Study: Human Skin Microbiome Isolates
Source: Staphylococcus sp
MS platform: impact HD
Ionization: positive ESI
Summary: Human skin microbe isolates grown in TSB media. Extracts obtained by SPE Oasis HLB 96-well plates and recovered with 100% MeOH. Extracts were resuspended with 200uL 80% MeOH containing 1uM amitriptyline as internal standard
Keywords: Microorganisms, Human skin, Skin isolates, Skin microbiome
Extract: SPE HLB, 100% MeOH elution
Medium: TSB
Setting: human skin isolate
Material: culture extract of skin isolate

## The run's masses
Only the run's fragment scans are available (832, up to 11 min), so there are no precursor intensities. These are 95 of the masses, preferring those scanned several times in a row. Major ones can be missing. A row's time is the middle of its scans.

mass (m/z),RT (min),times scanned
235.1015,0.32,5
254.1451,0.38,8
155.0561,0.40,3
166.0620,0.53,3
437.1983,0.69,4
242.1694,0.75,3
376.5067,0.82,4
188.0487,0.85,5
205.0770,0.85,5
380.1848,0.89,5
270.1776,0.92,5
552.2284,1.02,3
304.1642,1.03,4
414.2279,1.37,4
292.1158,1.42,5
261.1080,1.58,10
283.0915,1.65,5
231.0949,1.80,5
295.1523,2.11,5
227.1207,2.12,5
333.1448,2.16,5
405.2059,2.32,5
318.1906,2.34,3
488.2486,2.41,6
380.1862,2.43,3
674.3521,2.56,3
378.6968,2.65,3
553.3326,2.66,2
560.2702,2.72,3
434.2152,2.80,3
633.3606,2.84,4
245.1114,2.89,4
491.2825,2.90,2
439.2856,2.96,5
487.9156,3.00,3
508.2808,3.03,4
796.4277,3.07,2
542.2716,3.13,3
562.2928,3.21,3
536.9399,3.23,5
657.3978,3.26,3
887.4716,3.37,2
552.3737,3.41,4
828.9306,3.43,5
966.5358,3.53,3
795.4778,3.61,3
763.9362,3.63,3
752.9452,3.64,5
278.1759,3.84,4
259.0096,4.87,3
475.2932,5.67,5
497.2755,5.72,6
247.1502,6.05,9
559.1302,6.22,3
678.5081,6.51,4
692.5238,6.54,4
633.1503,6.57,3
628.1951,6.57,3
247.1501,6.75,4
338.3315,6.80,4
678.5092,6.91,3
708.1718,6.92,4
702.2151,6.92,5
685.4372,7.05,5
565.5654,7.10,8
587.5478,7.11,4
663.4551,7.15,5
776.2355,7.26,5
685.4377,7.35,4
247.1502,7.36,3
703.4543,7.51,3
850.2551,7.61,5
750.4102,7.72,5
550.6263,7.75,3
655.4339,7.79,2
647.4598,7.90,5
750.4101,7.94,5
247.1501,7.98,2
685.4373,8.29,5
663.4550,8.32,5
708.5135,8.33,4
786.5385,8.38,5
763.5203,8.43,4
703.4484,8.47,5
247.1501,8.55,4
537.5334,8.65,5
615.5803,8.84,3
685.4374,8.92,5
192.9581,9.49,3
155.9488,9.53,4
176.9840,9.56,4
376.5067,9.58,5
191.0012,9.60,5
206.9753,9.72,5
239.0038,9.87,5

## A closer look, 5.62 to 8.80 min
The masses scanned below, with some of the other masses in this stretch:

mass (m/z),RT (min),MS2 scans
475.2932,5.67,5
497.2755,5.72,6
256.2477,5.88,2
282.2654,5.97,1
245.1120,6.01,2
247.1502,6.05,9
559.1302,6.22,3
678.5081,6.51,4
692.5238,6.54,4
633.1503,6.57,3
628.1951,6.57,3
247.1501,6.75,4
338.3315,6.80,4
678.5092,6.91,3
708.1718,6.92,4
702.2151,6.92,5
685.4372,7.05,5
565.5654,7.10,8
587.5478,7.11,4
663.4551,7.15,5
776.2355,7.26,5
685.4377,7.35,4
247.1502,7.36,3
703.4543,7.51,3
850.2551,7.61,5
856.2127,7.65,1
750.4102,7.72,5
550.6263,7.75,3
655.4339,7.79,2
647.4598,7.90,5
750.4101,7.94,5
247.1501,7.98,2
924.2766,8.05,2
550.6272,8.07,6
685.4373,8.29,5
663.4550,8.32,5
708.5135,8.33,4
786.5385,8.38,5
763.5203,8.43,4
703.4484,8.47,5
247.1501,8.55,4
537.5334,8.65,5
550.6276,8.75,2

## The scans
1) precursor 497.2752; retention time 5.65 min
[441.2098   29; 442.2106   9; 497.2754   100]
Best ion formula, uncertain: C26H34N8NaO+. This scan alone may not settle the call.

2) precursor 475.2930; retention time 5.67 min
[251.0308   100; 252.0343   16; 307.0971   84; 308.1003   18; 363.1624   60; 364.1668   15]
Best ion formula, uncertain: C26H35N8O+. Another ion of the same compound would help confirm this. Some main peaks are unassigned, so the spectrum may be mixed.

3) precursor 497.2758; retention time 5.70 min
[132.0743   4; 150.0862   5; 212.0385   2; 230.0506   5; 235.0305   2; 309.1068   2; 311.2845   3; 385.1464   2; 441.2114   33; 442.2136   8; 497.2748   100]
Best ion formula, uncertain: C26H34N8NaO+. This scan alone may not settle the call. Confidence 0.78.
Peaks:
- m/z 497.2748 precursor
- m/z 441.2114 C22H26N8NaO+ (C4H8 lost)

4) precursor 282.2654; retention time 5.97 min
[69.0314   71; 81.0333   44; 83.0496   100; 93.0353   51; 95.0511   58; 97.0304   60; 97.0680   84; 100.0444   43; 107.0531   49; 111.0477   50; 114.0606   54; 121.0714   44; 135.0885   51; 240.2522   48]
Low-mass fragments fit 81.0333 C5H5O+.

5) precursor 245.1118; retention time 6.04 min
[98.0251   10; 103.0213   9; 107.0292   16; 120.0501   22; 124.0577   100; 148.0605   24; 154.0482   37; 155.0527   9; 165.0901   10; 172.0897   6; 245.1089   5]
Precursor loses C3H9NO2 to 154.0482. Low-mass fragments fit 148.0605 C5H10NO4+.

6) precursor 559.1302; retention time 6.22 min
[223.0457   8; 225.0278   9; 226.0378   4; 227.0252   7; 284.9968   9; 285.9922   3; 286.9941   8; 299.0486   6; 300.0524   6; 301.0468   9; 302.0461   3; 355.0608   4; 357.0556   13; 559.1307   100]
Best ion formula, uncertain: C26H25ClN6NaO3S+. This scan alone may not settle the call. Confidence 0.69.
Possible structures for C26H25ClN6O3S [M+Na]+ (probability):
- N#CCCN(C1CCCC1)S(=O)(=O)c1ccc(Nc2ncc3c(n2)-c2ccc(Cl)cc2NC(=O)C3)cc1: 0.08
- [C-]#[N+]CCN(C1CCCC1)S(=O)(=O)c1ccc(Nc2ncc3c(n2)-c2ccc(Cl)cc2NC(=O)C3)cc1: 0.03
- not listed: 0.89
Peaks:
- m/z 559.1307 precursor
- m/z 286.9941 C10H5ClN4NaO3+
- m/z 285.9922 C10H6ClN5NaS+

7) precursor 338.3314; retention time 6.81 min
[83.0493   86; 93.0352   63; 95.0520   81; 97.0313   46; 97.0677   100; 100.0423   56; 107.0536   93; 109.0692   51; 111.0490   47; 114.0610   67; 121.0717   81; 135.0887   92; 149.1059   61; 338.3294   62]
Low-mass fragments fit 83.0493 C5H7O+.

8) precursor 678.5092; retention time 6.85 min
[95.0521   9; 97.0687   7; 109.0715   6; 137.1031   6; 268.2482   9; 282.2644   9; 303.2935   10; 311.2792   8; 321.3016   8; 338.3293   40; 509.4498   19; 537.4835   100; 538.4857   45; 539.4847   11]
Composition C36H73NO8P+; not identified further. This scan alone may not settle the call.

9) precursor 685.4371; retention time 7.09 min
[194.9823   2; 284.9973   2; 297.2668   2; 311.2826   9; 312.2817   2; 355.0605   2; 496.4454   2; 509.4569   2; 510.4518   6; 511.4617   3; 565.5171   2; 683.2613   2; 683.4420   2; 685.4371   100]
Best ion formula, uncertain: C37H67O7P2+. This scan alone may not settle the call.

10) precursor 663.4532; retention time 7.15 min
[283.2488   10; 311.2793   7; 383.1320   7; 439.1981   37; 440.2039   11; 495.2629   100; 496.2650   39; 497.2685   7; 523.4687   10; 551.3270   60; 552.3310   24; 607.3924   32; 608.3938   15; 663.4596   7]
Composition C42H64O4P+; not identified further. This scan alone may not settle the call.

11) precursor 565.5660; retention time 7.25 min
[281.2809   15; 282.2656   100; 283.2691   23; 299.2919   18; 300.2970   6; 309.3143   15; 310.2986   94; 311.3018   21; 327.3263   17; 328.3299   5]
Formula candidates: C36H73N2O2+ 0.19.

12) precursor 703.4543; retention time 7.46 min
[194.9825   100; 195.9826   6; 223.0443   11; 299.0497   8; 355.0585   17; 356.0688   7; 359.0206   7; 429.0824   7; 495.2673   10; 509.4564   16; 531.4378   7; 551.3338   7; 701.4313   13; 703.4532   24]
Best ion formula, uncertain: C35H69NaO10P+.
Peaks:
- m/z 703.4532 precursor
- m/z 531.4378 C32H60NaO4+ (C3H9O6P lost)
- m/z 509.4564 C32H61O4+ (C3H8NaO6P lost)

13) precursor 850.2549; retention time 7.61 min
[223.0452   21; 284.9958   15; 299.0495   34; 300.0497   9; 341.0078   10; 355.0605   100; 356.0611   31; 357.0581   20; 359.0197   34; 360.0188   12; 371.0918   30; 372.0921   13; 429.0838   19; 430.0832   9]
Best ion formula, uncertain: C42H44NO18+. Another ion of the same compound would help confirm this. Confidence 0.75.
Peaks:
- m/z 430.0832 C13H20NO15+
- m/z 429.0838 C24H15NO7+•
- m/z 372.0921 C15H18NO10+
- m/z 371.0918 C23H15O5+
- m/z 360.0188 C12H10NO12+
- m/z 300.0497 C15H10NO6+
- m/z 284.9958 C6H7NO12+•
- m/z 223.0452 C7H11O8+

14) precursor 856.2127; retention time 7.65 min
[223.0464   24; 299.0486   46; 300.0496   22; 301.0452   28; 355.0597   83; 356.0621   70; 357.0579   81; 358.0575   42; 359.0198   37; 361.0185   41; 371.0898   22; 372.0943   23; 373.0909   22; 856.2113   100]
Best ion formula, uncertain: C42H40NaO18+. What was isolated is the M+1 isotope of that ion. Confidence 0.78.

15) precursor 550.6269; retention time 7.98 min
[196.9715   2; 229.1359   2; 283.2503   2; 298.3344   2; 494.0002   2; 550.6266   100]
Likely inorganic or metal-containing ion. This scan alone may not settle the call. Confidence 0.78.

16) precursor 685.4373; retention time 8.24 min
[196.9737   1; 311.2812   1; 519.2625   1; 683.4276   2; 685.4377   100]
Composition C42H63NaO4P+; not identified further. Another ion of the same compound would help confirm this.

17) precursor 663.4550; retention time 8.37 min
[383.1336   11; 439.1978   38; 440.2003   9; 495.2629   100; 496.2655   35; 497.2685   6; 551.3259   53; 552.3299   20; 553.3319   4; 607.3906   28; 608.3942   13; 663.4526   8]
Composition C42H64O4P+; not identified further. This scan alone may not settle the call.

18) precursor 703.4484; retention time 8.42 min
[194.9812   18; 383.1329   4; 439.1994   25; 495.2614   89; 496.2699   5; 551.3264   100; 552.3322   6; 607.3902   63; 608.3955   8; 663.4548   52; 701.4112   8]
Best ion formula, uncertain: C42H65NaO5P+. Confidence 0.87.
Peaks:
- m/z 663.4548 C42H64O4P+ (HNaO lost)
- m/z 551.3264 C32H49NaO4P+ (C10H16O lost)
- m/z 439.1994 C24H33NaO4P+
- m/z 194.9812 C6H5NaO4P+

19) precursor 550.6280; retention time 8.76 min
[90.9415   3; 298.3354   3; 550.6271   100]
Likely inorganic or metal-containing ion. This scan alone may not settle the call. Confidence 0.78.

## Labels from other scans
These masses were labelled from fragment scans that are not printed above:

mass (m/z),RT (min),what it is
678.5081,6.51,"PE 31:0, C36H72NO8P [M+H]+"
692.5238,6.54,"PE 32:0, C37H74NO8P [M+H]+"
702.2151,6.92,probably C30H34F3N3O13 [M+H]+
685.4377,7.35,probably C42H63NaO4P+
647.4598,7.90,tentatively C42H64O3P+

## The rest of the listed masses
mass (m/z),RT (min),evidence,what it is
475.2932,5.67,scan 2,tentatively C26H35N8O+ (the spectrum may be mixed)
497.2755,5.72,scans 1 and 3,tentatively C26H34N8NaO+
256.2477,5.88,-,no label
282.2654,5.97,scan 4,no label
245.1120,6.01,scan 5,no label
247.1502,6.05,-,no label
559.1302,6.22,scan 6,tentatively C26H25ClN6NaO3S+
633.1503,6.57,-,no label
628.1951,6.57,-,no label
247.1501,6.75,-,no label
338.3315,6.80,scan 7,no label
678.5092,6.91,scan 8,probably C36H73NO8P+
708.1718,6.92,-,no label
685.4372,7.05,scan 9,tentatively C37H67O7P2+
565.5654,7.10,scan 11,no label
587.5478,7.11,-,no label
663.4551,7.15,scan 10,probably C42H64O4P+
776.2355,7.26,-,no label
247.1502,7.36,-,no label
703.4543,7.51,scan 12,tentatively C35H69NaO10P+
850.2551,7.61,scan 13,tentatively C42H44NO18+
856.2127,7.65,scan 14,perhaps an isotope peak of C42H40NaO18+
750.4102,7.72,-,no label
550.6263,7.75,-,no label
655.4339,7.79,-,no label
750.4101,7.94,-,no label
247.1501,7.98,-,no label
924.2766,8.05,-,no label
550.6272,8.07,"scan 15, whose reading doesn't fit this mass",no label
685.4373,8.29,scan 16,probably C42H63NaO4P+
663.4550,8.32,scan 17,probably C42H64O4P+
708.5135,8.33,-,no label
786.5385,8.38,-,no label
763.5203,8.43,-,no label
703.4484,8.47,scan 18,tentatively C42H65NaO5P+
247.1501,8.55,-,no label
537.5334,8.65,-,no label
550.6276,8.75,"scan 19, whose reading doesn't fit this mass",no label